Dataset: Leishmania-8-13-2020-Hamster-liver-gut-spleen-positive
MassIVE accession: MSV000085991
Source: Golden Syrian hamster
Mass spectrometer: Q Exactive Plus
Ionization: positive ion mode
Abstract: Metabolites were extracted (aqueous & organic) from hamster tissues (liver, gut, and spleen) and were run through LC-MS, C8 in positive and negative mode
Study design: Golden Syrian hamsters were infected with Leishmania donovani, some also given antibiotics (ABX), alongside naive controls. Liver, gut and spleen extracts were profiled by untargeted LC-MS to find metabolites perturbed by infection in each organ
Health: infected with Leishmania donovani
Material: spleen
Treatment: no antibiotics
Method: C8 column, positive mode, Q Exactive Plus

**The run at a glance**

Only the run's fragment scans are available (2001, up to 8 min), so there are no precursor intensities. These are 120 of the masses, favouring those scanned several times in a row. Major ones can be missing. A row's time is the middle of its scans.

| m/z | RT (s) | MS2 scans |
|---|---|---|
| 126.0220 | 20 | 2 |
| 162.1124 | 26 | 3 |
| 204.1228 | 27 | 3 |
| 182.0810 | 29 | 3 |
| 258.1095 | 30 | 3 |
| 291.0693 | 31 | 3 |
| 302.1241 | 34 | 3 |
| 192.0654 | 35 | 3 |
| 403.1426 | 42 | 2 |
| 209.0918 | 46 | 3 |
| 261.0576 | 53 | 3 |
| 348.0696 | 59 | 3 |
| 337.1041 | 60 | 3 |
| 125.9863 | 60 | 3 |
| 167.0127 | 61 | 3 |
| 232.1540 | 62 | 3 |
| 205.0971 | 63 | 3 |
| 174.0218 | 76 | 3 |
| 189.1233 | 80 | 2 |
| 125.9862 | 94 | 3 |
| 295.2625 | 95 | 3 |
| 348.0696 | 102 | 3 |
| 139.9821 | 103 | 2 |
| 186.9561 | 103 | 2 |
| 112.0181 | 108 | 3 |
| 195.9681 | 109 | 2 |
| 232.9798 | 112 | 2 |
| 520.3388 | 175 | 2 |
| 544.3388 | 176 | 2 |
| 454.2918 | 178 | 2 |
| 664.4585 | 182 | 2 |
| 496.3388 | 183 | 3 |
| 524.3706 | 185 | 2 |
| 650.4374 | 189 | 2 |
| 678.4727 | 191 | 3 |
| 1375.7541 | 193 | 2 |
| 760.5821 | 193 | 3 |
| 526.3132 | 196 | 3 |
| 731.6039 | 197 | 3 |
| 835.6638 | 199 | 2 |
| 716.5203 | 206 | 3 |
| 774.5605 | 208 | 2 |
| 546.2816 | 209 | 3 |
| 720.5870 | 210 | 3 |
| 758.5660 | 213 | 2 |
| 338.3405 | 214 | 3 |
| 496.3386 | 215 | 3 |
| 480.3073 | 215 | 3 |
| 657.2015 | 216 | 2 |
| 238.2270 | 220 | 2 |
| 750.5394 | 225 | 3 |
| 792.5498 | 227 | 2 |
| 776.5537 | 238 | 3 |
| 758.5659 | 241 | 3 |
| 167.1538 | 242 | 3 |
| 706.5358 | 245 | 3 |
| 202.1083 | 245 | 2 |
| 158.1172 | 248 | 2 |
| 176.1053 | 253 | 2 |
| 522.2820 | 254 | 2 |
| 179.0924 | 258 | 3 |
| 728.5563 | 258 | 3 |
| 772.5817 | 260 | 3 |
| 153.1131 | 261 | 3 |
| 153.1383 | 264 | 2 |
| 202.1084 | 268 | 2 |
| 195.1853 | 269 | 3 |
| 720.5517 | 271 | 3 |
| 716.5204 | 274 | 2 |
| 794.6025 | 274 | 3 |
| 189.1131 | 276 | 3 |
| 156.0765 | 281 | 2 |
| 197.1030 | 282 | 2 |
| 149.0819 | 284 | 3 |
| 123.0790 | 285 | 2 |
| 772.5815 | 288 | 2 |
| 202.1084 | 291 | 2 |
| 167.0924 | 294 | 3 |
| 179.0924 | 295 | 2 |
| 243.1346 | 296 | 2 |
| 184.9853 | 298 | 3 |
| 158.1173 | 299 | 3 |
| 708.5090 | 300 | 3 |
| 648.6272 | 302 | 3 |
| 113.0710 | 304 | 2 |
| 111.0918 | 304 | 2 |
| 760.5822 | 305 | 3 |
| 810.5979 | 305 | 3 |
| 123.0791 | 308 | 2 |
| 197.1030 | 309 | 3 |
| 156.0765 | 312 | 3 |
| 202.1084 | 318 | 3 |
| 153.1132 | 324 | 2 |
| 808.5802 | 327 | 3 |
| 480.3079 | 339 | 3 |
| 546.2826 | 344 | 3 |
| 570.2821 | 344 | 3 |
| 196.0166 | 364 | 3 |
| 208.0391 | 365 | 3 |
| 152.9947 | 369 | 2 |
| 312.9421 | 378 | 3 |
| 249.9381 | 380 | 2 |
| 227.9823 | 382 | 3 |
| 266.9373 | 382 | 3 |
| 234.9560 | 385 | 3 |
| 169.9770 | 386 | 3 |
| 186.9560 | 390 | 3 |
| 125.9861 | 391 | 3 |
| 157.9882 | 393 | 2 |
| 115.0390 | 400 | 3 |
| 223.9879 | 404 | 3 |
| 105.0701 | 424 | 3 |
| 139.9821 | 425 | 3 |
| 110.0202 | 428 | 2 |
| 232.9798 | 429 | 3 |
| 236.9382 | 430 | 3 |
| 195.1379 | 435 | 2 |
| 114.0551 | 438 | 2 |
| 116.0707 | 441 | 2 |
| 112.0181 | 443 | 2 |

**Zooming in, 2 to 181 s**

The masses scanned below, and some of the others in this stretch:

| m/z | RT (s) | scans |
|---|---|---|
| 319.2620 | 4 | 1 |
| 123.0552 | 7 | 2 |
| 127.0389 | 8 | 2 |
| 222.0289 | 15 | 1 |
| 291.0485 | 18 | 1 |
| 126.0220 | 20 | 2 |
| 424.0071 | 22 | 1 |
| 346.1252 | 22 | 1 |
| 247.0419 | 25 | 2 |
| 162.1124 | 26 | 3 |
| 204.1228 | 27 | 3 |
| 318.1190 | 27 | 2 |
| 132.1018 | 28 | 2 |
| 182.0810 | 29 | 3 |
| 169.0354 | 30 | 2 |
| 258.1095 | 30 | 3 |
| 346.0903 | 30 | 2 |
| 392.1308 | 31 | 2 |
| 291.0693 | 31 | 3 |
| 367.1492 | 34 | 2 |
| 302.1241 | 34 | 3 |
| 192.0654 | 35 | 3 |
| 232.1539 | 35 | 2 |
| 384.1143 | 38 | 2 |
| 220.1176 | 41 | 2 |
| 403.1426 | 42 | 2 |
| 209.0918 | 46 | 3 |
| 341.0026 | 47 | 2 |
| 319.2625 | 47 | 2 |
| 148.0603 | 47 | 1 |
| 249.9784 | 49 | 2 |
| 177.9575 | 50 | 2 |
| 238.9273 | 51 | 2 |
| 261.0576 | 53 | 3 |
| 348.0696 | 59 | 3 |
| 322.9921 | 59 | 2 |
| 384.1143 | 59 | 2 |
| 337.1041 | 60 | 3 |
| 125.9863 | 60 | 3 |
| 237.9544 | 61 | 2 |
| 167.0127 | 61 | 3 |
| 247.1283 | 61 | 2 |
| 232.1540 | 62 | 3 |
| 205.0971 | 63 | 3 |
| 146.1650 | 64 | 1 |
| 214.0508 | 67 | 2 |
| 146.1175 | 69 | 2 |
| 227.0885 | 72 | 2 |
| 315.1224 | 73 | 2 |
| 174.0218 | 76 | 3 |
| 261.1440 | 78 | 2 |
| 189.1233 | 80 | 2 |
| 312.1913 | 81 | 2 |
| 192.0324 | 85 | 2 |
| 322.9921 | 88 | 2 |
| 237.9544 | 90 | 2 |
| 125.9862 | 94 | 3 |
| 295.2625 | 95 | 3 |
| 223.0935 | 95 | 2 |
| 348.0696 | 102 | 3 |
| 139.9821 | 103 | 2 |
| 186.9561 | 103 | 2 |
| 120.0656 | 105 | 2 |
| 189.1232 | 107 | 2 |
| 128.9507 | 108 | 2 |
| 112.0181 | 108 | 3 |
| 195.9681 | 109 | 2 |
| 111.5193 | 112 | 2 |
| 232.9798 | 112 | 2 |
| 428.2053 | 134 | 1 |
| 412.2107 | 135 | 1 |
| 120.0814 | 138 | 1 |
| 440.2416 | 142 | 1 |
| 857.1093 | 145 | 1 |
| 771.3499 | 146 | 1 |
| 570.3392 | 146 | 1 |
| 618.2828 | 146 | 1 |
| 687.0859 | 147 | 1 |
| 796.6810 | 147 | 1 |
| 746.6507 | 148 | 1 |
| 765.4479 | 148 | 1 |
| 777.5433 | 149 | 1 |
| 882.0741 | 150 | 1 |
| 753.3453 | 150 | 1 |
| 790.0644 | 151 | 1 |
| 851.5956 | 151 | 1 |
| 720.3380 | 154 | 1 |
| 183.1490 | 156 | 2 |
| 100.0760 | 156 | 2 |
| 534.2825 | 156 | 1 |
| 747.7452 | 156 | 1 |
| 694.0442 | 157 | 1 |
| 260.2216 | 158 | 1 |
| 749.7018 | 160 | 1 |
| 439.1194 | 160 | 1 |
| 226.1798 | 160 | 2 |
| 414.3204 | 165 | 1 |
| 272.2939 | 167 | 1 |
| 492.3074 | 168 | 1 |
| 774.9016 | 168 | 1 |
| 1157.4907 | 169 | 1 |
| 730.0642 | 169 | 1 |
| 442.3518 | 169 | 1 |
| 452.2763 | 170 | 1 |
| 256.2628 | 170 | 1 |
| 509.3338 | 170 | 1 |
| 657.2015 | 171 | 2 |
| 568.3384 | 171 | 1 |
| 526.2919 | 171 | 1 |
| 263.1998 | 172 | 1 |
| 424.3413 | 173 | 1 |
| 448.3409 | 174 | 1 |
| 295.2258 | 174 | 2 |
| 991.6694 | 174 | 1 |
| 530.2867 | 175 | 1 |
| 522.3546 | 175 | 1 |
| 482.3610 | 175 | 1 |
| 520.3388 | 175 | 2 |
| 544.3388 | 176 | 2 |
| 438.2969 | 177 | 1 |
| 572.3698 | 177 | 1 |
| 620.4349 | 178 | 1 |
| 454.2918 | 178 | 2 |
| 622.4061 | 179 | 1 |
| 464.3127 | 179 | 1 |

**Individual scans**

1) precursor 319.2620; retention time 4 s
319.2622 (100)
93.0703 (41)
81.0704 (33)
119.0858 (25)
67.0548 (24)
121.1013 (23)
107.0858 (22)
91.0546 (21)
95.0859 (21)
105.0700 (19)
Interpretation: A weak lead: FA 20:3;O methyl ester, C21H36O3, [M+H-H2O]+.
Peaks:
- 319.2622 = precursor
- 121.1013 = C9H13+
- 119.0858 = C9H11+
- 107.0858 = C8H11+
- 105.0700 = C8H9+
- 95.0859 = C7H11+
- 93.0703 = C7H9+
- 91.0546 = C7H7+
- 81.0704 = C6H9+
- 67.0548 = C5H7+

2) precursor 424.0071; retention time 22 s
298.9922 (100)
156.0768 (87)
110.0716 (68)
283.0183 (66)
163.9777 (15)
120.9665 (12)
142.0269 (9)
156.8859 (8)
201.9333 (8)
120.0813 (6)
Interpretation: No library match. Formula: undetermined. By mass alone: 156.0768 C6H10N3O2+, 120.0813 C8H10N+.

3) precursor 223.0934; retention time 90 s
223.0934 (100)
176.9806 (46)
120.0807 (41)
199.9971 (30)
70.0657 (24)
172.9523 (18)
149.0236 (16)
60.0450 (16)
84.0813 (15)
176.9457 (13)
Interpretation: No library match. Formula: undetermined. By mass alone: 120.0807 C8H10N+, 60.0450 C2H6NO+. Often a marker: 120.0807 (phenylalanine immonium); isomers are possible.

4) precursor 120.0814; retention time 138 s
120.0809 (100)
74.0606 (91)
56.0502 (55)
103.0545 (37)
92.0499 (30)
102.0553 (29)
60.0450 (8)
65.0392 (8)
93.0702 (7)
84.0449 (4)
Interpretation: Composition C8H10N+; not identified further.
Peaks:
- 120.0809 = precursor
- 103.0545 = C8H7+ (NH3 lost)
- 93.0702 = C7H9+ (HCN lost)
- 92.0499 = C6H6N+ (C2H4 lost)
- 65.0392 = C5H5+ (C3H5N lost)
- 56.0502 = C3H6N+ (C5H4 lost)

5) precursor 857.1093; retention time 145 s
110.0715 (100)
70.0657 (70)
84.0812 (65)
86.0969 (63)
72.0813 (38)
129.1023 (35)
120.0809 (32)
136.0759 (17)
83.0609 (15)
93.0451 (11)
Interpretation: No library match. Formula: undetermined. By mass alone: 120.0809 C8H10N+, 110.0715 C5H8N3+, 93.0451 C5H5N2+, 86.0969 C5H12N+, 84.0812 C5H10N+, 83.0609 C4H7N2+, 72.0813 C4H10N+, 70.0657 C4H8N+. Often a marker: 120.0809 (phenylalanine immonium), 110.0715 (histidine immonium), 86.0969 (leucine or isoleucine immonium); isomers are possible.

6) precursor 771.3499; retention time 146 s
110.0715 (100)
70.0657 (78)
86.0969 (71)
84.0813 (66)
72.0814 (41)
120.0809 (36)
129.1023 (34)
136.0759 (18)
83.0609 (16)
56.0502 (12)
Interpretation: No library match. Formula: undetermined. By mass alone: 120.0809 C8H10N+, 110.0715 C5H8N3+, 86.0969 C5H12N+, 84.0813 C5H10N+, 83.0609 C4H7N2+, 72.0814 C4H10N+, 70.0657 C4H8N+, 56.0502 C3H6N+. Often a marker: 120.0809 (phenylalanine immonium), 110.0715 (histidine immonium), 86.0969 (leucine or isoleucine immonium); isomers are possible.

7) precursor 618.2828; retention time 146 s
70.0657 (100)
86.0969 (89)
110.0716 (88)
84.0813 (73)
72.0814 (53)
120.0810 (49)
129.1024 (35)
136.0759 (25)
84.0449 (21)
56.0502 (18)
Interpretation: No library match. Formula: undetermined. By mass alone: 120.0810 C8H10N+, 86.0969 C5H12N+, 84.0813 C5H10N+, 84.0449 C4H6NO+, 72.0814 C4H10N+, 70.0657 C4H8N+, 56.0502 C3H6N+. Often a marker: 120.0810 (phenylalanine immonium), 84.0813 (lysine or pipecolate immonium), 84.0449 (glutamate or glutamine fragment); isomers are possible.

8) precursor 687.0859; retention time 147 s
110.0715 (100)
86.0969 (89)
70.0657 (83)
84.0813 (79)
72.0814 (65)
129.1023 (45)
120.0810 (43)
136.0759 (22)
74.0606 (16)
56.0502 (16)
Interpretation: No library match. Formula candidates: C17H28N4O23P+, score 0.22. By mass alone: 120.0810 C8H10N+, 86.0969 C5H12N+, 84.0813 C5H10N+, 74.0606 C3H8NO+, 72.0814 C4H10N+, 70.0657 C4H8N+, 56.0502 C3H6N+. Often a marker: 120.0810 (phenylalanine immonium), 86.0969 (leucine or isoleucine immonium), 84.0813 (lysine or pipecolate immonium); isomers are possible.

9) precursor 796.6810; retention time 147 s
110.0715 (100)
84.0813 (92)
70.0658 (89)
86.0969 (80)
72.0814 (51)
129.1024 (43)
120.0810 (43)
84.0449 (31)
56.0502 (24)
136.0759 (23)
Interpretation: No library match. Formula: undetermined. By mass alone: 120.0810 C8H10N+, 86.0969 C5H12N+, 84.0813 C5H10N+, 84.0449 C4H6NO+, 72.0814 C4H10N+, 70.0658 C4H8N+, 56.0502 C3H6N+. Often a marker: 120.0810 (phenylalanine immonium), 86.0969 (leucine or isoleucine immonium), 84.0813 (lysine or pipecolate immonium); isomers are possible.

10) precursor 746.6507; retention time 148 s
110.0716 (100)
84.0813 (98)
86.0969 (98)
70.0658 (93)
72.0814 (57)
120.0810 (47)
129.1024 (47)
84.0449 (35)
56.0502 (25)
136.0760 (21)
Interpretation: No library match. Formula: undetermined. By mass alone: 120.0810 C8H10N+, 86.0969 C5H12N+, 84.0813 C5H10N+, 84.0449 C4H6NO+, 72.0814 C4H10N+, 70.0658 C4H8N+, 56.0502 C3H6N+. Often a marker: 120.0810 (phenylalanine immonium), 86.0969 (leucine or isoleucine immonium), 84.0813 (lysine or pipecolate immonium); isomers are possible.

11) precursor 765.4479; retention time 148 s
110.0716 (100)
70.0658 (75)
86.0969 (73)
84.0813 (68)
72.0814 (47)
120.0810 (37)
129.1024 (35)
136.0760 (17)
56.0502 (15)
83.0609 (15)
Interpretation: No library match. Formula: undetermined. By mass alone: 120.0810 C8H10N+, 86.0969 C5H12N+, 84.0813 C5H10N+, 83.0609 C4H7N2+, 72.0814 C4H10N+, 70.0658 C4H8N+, 56.0502 C3H6N+. Often a marker: 120.0810 (phenylalanine immonium), 86.0969 (leucine or isoleucine immonium), 84.0813 (lysine or pipecolate immonium); isomers are possible.

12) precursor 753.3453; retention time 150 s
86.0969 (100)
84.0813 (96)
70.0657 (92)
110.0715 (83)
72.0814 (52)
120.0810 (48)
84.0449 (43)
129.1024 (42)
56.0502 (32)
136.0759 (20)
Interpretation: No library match. Formula: undetermined. By mass alone: 120.0810 C8H10N+, 86.0969 C5H12N+, 84.0813 C5H10N+, 84.0449 C4H6NO+, 72.0814 C4H10N+, 70.0657 C4H8N+, 56.0502 C3H6N+. Often a marker: 120.0810 (phenylalanine immonium), 86.0969 (leucine or isoleucine immonium), 84.0813 (lysine or pipecolate immonium); isomers are possible.

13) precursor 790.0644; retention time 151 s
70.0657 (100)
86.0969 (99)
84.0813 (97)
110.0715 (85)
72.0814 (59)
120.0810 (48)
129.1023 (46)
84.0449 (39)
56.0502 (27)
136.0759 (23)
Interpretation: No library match. Formula: undetermined. By mass alone: 120.0810 C8H10N+, 86.0969 C5H12N+, 84.0813 C5H10N+, 84.0449 C4H6NO+, 72.0814 C4H10N+, 70.0657 C4H8N+, 56.0502 C3H6N+. Often a marker: 120.0810 (phenylalanine immonium), 86.0969 (leucine or isoleucine immonium), 84.0813 (lysine or pipecolate immonium); isomers are possible.

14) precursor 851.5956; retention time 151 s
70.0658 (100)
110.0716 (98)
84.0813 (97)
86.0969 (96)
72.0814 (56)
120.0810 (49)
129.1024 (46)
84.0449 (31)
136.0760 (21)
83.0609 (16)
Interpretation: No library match. Formula: undetermined. By mass alone: 120.0810 C8H10N+, 86.0969 C5H12N+, 84.0813 C5H10N+, 84.0449 C4H6NO+, 83.0609 C4H7N2+, 72.0814 C4H10N+, 70.0658 C4H8N+. Often a marker: 120.0810 (phenylalanine immonium), 86.0969 (leucine or isoleucine immonium), 84.0813 (lysine or pipecolate immonium); isomers are possible.

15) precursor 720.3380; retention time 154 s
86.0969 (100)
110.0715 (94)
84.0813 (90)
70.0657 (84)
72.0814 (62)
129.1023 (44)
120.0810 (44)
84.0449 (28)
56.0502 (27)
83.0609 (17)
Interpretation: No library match. Formula candidates: C28H54N3O18+, score 0.09. By mass alone: 120.0810 C8H10N+, 86.0969 C5H12N+, 84.0813 C5H10N+, 84.0449 C4H6NO+, 83.0609 C4H7N2+, 72.0814 C4H10N+, 70.0657 C4H8N+, 56.0502 C3H6N+. Often a marker: 120.0810 (phenylalanine immonium), 84.0813 (lysine or pipecolate immonium), 84.0449 (glutamate or glutamine fragment); isomers are possible.

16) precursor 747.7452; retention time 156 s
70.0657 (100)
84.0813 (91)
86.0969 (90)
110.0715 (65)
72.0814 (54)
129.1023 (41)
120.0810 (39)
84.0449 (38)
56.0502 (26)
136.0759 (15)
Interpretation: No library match. Formula candidates: C52H95N2+, score 0.11. By mass alone: 120.0810 C8H10N+, 86.0969 C5H12N+, 84.0813 C5H10N+, 84.0449 C4H6NO+, 72.0814 C4H10N+, 70.0657 C4H8N+, 56.0502 C3H6N+. Often a marker: 120.0810 (phenylalanine immonium), 84.0813 (lysine or pipecolate immonium), 84.0449 (glutamate or glutamine fragment); isomers are possible.

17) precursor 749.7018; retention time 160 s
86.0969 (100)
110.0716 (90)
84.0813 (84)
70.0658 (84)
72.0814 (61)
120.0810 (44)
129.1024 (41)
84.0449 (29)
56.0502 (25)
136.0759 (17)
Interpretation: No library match. Formula candidates: C49H89N4O+, score 0.14. By mass alone: 120.0810 C8H10N+, 86.0969 C5H12N+, 84.0813 C5H10N+, 84.0449 C4H6NO+, 72.0814 C4H10N+, 70.0658 C4H8N+, 56.0502 C3H6N+. Often a marker: 120.0810 (phenylalanine immonium), 84.0813 (lysine or pipecolate immonium), 84.0449 (glutamate or glutamine fragment); isomers are possible.

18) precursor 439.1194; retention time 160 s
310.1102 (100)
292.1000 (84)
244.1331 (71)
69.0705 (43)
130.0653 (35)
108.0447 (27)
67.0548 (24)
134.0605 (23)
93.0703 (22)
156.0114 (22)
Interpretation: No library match. Formula: undetermined. By mass alone: 130.0653 C9H8N+, 93.0703 C7H9+, 69.0705 C5H9+, 67.0548 C5H7+. Often a marker: 130.0653 (indole methylene); isomers are possible.

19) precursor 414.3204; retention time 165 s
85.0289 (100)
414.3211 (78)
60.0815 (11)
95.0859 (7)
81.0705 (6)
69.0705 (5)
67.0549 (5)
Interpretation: Lipid: CAR 16:1;O (C23H43NO5, [M+H]+).
Peaks:
- 414.3211 = precursor
- 95.0859 = C7H11+
- 85.0289 = C4H5O2+
- 81.0705 = C6H9+
- 69.0705 = C5H9+
- 67.0549 = C5H7+
- 60.0815 = C3H10N+

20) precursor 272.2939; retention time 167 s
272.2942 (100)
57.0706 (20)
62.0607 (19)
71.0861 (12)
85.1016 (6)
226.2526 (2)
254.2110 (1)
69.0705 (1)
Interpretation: Composition C17H38NO+; not identified further.
Peaks:
- 272.2942 = precursor
- 226.2526 = C15H32N+ (C2H6O lost)
- 85.1016 = C6H13+
- 71.0861 = C5H11+
- 69.0705 = C5H9+
- 62.0607 = C2H8NO+
- 57.0706 = C4H9+

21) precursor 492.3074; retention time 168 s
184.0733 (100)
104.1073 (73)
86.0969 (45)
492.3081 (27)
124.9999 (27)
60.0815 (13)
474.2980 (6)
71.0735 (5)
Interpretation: Lipid: LPC 16:2 (C24H46NO7P, [M+H]+).
Peaks:
- 492.3081 = precursor
- 474.2980 = C24H45NO6P+ (H2O lost)
- 184.0733 = C5H15NO4P+
- 124.9999 = C2H6O4P+
- 104.1073 = C5H14NO+
- 86.0969 = C5H12N+
- 60.0815 = C3H10N+

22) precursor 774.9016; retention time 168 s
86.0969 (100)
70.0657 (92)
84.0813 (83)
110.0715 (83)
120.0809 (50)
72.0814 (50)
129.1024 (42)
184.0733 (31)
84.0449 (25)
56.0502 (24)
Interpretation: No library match. Formula: undetermined. By mass alone: 120.0809 C8H10N+, 86.0969 C5H12N+, 84.0813 C5H10N+, 84.0449 C4H6NO+, 72.0814 C4H10N+, 70.0657 C4H8N+, 56.0502 C3H6N+. Often a marker: 120.0809 (phenylalanine immonium), 84.0813 (lysine or pipecolate immonium), 84.0449 (glutamate or glutamine fragment); isomers are possible.

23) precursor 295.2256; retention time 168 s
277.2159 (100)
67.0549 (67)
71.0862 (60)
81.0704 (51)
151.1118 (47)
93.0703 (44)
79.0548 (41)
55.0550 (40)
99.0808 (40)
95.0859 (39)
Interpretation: Composition C18H31O3+; not identified further.
Peaks:
- 277.2159 = C18H29O2+ (H2O lost)
- 151.1118 = C10H15O+
- 99.0808 = C6H11O+
- 95.0859 = C7H11+
- 93.0703 = C7H9+
- 81.0704 = C6H9+
- 79.0548 = C6H7+
- 71.0862 = C5H11+
- 67.0549 = C5H7+
- 55.0550 = C4H7+

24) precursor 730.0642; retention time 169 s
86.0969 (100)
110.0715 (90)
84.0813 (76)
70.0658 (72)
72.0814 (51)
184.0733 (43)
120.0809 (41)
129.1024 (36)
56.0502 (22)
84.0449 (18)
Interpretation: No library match. Formula: undetermined. By mass alone: 120.0809 C8H10N+, 86.0969 C5H12N+, 84.0813 C5H10N+, 84.0449 C4H6NO+, 72.0814 C4H10N+, 70.0658 C4H8N+, 56.0502 C3H6N+. Often a marker: 120.0809 (phenylalanine immonium), 84.0813 (lysine or pipecolate immonium), 84.0449 (glutamate or glutamine fragment); isomers are possible.

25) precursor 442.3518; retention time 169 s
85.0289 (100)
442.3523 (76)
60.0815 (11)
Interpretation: Lipid: CAR 18:1;O (C25H47NO5, [M+H]+). The places of the oxygens and of any double bond are not determined.
Peaks:
- 442.3523 = precursor
- 85.0289 = C4H5O2+
- 60.0815 = C3H10N+

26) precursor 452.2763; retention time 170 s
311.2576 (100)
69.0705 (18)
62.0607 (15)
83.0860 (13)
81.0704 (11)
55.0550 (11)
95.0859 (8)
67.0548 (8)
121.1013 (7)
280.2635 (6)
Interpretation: Elutes with scan 19, and the two masses fit one molecule, C23H43NO5, as [M+H]+ there and [M+K]+ here. From this scan alone: lysophosphatidylethanolamine; LPE 16:1; C21H42NO7P; [M+H]+.
Peaks:
- 311.2576 = C19H35O3+
- 280.2635 = C18H34NO+
- 121.1013 = C9H13+
- 95.0859 = C7H11+
- 83.0860 = C6H11+
- 81.0704 = C6H9+
- 69.0705 = C5H9+
- 67.0548 = C5H7+
- 62.0607 = C2H8NO+
- 55.0550 = C4H7+

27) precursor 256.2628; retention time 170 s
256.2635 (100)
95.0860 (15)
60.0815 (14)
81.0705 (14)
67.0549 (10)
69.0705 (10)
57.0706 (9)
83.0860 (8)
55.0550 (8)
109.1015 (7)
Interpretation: C16H34NO+; most likely C16H33NO as [M+H]+. No structure assigned.
Candidates for C16H33NO [M+H]+, with the chance of each:
- 16% 2-aminohexadec-3-en-1-ol, CCCCCCCCCCCCC=CC(N)CO
- 3% 1-aminohexadecan-2-one, CCCCCCCCCCCCCCC(=O)CN
- 81% other
Peaks:
- 256.2635 = precursor
- 109.1015 = C8H13+
- 95.0860 = C7H11+
- 83.0860 = C6H11+
- 81.0705 = C6H9+
- 69.0705 = C5H9+
- 67.0549 = C5H7+
- 60.0815 = C3H10N+
- 57.0706 = C4H9+
- 55.0550 = C4H7+

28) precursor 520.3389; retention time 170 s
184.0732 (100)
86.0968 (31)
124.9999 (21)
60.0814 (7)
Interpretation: Lipid: LPC 18:2 (C26H50NO7P, [M+H]+).
Peaks:
- 184.0732 = C5H15NO4P+
- 124.9999 = C2H6O4P+
- 86.0968 = C5H12N+
- 60.0814 = C3H10N+

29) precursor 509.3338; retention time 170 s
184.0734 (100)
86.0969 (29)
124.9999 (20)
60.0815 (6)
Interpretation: Comes out with scan 21, and together they fit one molecule, C24H46NO7P, as [M+H]+ there and [M+NH4]+ here. That would make the ion C24H50N2O7P+.
Candidates for C24H49N2O7P [M+H]+, with the chance of each:
- 14% CCCCCCCCCCCCCCCC(=O)NC(COP(=O)([O-])OCC[N+](C)(C)C)C(=O)O
- 86% other
Peaks:
- 184.0734 = C5H15NO4P+
- 124.9999 = C2H6O4P+
- 86.0969 = C5H12N+
- 60.0815 = C3H10N+

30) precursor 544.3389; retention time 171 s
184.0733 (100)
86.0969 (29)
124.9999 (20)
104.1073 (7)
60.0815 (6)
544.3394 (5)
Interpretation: Composition C26H52NNaO7P+; not identified further. This ion alone may not settle the call.
Peaks:
- 544.3394 = precursor
- 104.1073 = C5H14NO+
- 86.0969 = C5H12N+
- 60.0815 = C3H10N+

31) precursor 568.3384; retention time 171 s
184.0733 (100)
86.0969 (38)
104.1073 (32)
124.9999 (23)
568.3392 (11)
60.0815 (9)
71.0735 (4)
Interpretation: LPC 22:6, C30H50NO7P, [M+H]+; lysophosphatidylcholine by its class-specific fragments.
Peaks:
- 568.3392 = precursor
- 184.0733 = C5H15NO4P+
- 124.9999 = C2H6O4P+
- 104.1073 = C5H14NO+
- 86.0969 = C5H12N+
- 60.0815 = C3H10N+

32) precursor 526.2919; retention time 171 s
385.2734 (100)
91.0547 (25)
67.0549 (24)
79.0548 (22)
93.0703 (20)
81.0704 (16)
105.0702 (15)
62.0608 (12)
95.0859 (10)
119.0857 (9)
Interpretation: LPE 22:6, C27H44NO7P, [M+H]+; lysophosphatidylethanolamine by its class-specific fragments. Double-bond position and branching are not determined.
Peaks:
- 119.0857 = C9H11+
- 105.0702 = C8H9+
- 95.0859 = C7H11+
- 93.0703 = C7H9+
- 91.0547 = C7H7+
- 81.0704 = C6H9+
- 79.0548 = C6H7+
- 67.0549 = C5H7+
- 62.0608 = C2H8NO+

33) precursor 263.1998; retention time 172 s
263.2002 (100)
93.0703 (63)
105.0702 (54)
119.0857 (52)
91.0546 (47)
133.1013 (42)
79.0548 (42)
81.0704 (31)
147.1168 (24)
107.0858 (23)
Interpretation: Composition C17H27O2+; not identified further.
Peaks:
- 263.2002 = precursor
- 147.1168 = C11H15+
- 133.1013 = C10H13+
- 119.0857 = C9H11+
- 107.0858 = C8H11+
- 105.0702 = C8H9+
- 93.0703 = C7H9+
- 91.0546 = C7H7+
- 81.0704 = C6H9+
- 79.0548 = C6H7+

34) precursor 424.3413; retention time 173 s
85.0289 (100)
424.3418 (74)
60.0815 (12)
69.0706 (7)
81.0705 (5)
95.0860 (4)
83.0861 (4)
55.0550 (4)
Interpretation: Composition C25H46NO4+; not identified further.
Peaks:
- 424.3418 = precursor
- 95.0860 = C7H11+
- 85.0289 = C4H5O2+
- 83.0861 = C6H11+
- 81.0705 = C6H9+
- 69.0706 = C5H9+
- 60.0815 = C3H10N+
- 55.0550 = C4H7+

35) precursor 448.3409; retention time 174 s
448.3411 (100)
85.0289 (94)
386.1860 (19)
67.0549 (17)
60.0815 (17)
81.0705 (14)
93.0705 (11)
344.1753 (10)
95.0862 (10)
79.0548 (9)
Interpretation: C27H45NO4, [M+H]+: CAR 20:4 or an isomer (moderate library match).
Peaks:
- 448.3411 = precursor
- 95.0862 = C7H11+
- 93.0705 = C7H9+
- 85.0289 = C4H5O2+
- 81.0705 = C6H9+
- 79.0548 = C6H7+
- 67.0549 = C5H7+
- 60.0815 = C3H10N+

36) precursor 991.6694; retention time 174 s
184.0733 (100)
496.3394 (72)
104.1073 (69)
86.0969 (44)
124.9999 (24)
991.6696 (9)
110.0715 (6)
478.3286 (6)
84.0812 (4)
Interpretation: Composition C48H101N2O14P2+; not identified further.
Peaks:
- 991.6696 = precursor
- 478.3286 = C24H49NO6P+
- 184.0733 = C5H15NO4P+
- 124.9999 = C2H6O4P+
- 104.1073 = C5H14NO+
- 86.0969 = C5H12N+
- 84.0812 = C5H10N+

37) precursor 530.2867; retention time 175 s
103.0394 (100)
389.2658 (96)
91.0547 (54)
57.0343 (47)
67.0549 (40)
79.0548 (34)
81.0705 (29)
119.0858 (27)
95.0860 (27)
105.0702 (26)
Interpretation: Composition C26H45NO8P+; not identified further.
Peaks:
- 119.0858 = C9H11+
- 105.0702 = C8H9+
- 103.0394 = C4H7O3+
- 95.0860 = C7H11+
- 91.0547 = C7H7+
- 81.0705 = C6H9+
- 79.0548 = C6H7+
- 67.0549 = C5H7+
- 57.0343 = C3H5O+

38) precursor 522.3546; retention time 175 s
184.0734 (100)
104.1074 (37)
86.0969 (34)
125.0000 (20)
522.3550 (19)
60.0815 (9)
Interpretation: Lipid: LPC 18:1 (C26H52NO7P, [M+H]+).
Peaks:
- 522.3550 = precursor
- 184.0734 = C5H15NO4P+
- 125.0000 = C2H6O4P+
- 104.1074 = C5H14NO+
- 86.0969 = C5H12N+
- 60.0815 = C3H10N+

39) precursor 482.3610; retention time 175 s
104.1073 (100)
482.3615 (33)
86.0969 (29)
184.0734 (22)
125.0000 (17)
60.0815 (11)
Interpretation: C24H52NO6P, seen as [M+H]+: LPC O-16:0.
Peaks:
- 482.3615 = precursor
- 184.0734 = C5H15NO4P+
- 125.0000 = C2H6O4P+
- 104.1073 = C5H14NO+
- 86.0969 = C5H12N+
- 60.0815 = C3H10N+

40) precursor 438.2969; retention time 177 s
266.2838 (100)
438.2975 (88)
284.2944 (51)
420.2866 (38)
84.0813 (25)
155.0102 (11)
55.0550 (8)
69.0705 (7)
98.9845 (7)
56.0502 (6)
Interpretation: LPE O-16:1, C21H44NO6P, [M+H]+ (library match).
Peaks:
- 438.2975 = precursor
- 420.2866 = C21H43NO5P+ (H2O lost)
- 284.2944 = C18H38NO+
- 266.2838 = C18H36N+
- 155.0102 = C3H8O5P+
- 98.9845 = H4O4P+
- 84.0813 = C5H10N+

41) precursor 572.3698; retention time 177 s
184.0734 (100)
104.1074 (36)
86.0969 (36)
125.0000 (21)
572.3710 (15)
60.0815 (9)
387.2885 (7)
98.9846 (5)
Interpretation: LPC 22:4, C30H54NO7P, [M+H]+; lysophosphatidylcholine by its class-specific fragments.
Peaks:
- 572.3710 = precursor
- 387.2885 = C25H39O3+
- 184.0734 = C5H15NO4P+
- 125.0000 = C2H6O4P+
- 104.1074 = C5H14NO+
- 98.9846 = H4O4P+
- 86.0969 = C5H12N+
- 60.0815 = C3H10N+

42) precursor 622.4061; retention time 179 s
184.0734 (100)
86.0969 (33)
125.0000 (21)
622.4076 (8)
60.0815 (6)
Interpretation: C31H61NO9P+; most likely C31H61NO9P as [M]+. No structure assigned. Likely class: Glycerophospholipids.
Peaks:
- 622.4076 = precursor
- 184.0734 = C5H15NO4P+
- 125.0000 = C2H6O4P+
- 86.0969 = C5H12N+
- 60.0815 = C3H10N+

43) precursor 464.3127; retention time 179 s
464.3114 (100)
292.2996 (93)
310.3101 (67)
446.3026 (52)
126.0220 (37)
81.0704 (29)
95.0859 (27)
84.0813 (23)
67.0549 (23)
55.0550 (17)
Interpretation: [M+H]+ of C23H46NO6P. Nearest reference: LPE O-18:2; the fit is partial. Double-bond position and branching are not determined.
Peaks:
- 464.3114 = precursor
- 446.3026 = C23H45NO5P+ (H2O lost)
- 310.3101 = C20H40NO+
- 292.2996 = C20H38N+
- 95.0859 = C7H11+
- 84.0813 = C5H10N+
- 81.0704 = C6H9+

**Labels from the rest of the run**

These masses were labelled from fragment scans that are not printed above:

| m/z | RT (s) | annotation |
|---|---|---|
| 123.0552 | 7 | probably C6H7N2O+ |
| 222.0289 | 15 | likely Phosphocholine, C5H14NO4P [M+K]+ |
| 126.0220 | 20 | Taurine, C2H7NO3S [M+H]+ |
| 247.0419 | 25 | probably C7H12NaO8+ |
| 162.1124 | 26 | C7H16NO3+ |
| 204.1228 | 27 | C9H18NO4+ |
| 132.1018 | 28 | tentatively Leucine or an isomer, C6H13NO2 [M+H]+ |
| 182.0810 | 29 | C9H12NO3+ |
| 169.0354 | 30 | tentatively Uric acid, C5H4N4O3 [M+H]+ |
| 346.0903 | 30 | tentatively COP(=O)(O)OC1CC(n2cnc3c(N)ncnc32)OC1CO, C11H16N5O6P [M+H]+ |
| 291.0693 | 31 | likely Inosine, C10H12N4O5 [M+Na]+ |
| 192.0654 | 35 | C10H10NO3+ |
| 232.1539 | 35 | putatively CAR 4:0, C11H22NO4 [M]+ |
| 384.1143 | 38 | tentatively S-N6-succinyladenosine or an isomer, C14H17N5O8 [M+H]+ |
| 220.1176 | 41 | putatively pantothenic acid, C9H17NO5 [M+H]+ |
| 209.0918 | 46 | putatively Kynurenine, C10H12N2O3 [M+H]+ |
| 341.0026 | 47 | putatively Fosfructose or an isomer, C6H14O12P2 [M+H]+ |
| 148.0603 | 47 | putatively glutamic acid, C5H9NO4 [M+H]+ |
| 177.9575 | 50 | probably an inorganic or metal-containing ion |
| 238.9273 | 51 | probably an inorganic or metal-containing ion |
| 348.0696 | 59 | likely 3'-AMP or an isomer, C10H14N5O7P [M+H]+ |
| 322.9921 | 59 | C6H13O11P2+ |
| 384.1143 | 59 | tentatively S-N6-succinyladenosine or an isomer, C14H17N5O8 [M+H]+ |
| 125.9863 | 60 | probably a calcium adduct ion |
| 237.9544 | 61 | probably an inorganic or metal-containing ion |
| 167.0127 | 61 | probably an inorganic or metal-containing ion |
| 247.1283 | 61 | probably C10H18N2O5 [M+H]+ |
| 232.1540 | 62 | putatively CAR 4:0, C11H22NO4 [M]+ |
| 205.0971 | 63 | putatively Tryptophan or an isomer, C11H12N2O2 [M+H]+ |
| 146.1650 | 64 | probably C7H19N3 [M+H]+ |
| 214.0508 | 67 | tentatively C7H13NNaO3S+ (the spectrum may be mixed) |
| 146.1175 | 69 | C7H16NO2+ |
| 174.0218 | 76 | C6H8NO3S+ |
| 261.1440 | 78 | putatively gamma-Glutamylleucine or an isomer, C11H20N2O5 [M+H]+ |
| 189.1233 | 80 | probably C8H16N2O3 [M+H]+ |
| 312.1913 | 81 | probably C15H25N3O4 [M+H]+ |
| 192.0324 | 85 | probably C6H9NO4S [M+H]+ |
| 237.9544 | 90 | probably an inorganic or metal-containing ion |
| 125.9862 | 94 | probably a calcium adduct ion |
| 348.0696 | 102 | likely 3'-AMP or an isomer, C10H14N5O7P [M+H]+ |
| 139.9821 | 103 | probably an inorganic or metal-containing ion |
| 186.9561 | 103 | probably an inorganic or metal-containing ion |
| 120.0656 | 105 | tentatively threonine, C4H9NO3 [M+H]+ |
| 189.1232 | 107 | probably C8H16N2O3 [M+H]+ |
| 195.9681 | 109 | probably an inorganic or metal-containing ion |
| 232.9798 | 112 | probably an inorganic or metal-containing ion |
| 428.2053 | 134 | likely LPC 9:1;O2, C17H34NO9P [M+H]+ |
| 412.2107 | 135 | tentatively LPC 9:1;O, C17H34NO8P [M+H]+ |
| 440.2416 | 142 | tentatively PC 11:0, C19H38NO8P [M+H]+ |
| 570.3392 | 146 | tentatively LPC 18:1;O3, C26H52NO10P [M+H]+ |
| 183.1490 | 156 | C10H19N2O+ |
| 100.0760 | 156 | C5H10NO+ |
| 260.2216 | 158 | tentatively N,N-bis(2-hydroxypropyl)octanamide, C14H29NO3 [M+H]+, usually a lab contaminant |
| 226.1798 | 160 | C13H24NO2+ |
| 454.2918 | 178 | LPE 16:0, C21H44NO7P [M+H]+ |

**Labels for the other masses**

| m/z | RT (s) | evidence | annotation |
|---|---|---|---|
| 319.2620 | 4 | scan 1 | tentatively FA 20:3;O methyl ester, C21H36O3 [M+H-H2O]+ |
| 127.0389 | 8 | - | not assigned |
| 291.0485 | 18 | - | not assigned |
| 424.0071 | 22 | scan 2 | not assigned |
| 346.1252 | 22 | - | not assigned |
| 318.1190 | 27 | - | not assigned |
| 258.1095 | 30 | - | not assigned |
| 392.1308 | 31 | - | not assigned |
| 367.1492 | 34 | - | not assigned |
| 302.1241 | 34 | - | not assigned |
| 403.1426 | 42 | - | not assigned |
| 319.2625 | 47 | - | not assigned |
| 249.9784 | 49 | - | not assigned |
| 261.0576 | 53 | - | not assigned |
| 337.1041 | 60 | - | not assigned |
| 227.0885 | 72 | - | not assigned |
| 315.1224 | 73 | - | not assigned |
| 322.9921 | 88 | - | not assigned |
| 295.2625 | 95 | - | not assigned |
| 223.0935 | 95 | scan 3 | not assigned |
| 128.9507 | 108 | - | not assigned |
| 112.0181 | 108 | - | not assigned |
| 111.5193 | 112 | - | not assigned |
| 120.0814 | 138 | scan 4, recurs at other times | C8H10N+ (perhaps background, or a peak's tail) |
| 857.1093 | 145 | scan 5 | not assigned |
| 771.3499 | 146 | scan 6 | not assigned |
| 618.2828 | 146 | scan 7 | not assigned |
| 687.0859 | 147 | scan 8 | not assigned |
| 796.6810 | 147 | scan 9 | not assigned |
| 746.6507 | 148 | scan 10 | not assigned |
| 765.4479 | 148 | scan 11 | not assigned |
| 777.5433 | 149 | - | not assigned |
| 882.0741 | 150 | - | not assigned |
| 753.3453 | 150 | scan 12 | not assigned |
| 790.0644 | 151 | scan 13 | not assigned |
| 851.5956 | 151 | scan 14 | not assigned |
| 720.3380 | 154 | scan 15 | not assigned |
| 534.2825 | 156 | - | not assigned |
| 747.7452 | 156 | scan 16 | not assigned |
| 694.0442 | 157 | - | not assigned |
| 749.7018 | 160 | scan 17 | not assigned |
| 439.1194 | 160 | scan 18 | not assigned |
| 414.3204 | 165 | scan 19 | CAR 16:1;O, C23H43NO5 [M+H]+ |
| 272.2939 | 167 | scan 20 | C17H38NO+ |
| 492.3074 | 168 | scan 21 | LPC 16:2, C24H46NO7P [M+H]+ |
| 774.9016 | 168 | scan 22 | not assigned |
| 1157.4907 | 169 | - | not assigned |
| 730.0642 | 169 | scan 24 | not assigned |
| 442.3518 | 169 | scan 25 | CAR 18:1;O, C25H47NO5 [M+H]+ |
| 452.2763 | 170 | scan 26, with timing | LPE 16:1, C21H42NO7P [M+H]+, though it may just be [M+K]+ of the molecule that gives 414.3204 (CAR 16:1;O) |
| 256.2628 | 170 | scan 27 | probably C16H33NO [M+H]+ |
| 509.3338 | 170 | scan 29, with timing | probably [M+NH4]+ of the molecule that gives 492.3074 (LPC 16:2) |
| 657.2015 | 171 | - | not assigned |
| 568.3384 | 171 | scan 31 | LPC 22:6, C30H50NO7P [M+H]+ |
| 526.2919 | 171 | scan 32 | LPE 22:6, C27H44NO7P [M+H]+ |
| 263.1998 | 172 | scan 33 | C17H27O2+ |
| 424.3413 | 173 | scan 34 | C25H46NO4+ |
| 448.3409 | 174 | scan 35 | tentatively CAR 20:4 or an isomer, C27H45NO4 [M+H]+ |
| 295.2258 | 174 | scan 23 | C18H31O3+ |
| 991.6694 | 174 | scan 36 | C48H101N2O14P2+ |
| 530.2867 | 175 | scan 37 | C26H45NO8P+ |
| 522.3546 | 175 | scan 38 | LPC 18:1, C26H52NO7P [M+H]+ |
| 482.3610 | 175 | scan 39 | putatively LPC O-16:0, C24H52NO6P [M+H]+ |
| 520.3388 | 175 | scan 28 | LPC 18:2, C26H50NO7P [M+H]+ |
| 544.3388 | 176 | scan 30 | probably C26H52NNaO7P+ |
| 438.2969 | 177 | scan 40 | putatively LPE O-16:1, C21H44NO6P [M+H]+ |
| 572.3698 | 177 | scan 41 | LPC 22:4, C30H54NO7P [M+H]+ |
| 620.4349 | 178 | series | likely an ethoxylated polymer, in a series 44.026 Da apart in neutral mass |
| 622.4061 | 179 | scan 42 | probably C31H61NO9P [M]+ |
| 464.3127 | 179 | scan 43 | tentatively LPE O-18:2 or an isomer, C23H46NO6P [M+H]+ |

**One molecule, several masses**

- At 168 s, 2 masses probably come from one molecule, LPC 16:2 (C24H46NO7P): 492.3074 [M+H]+ and 509.3338 [M+NH4]+.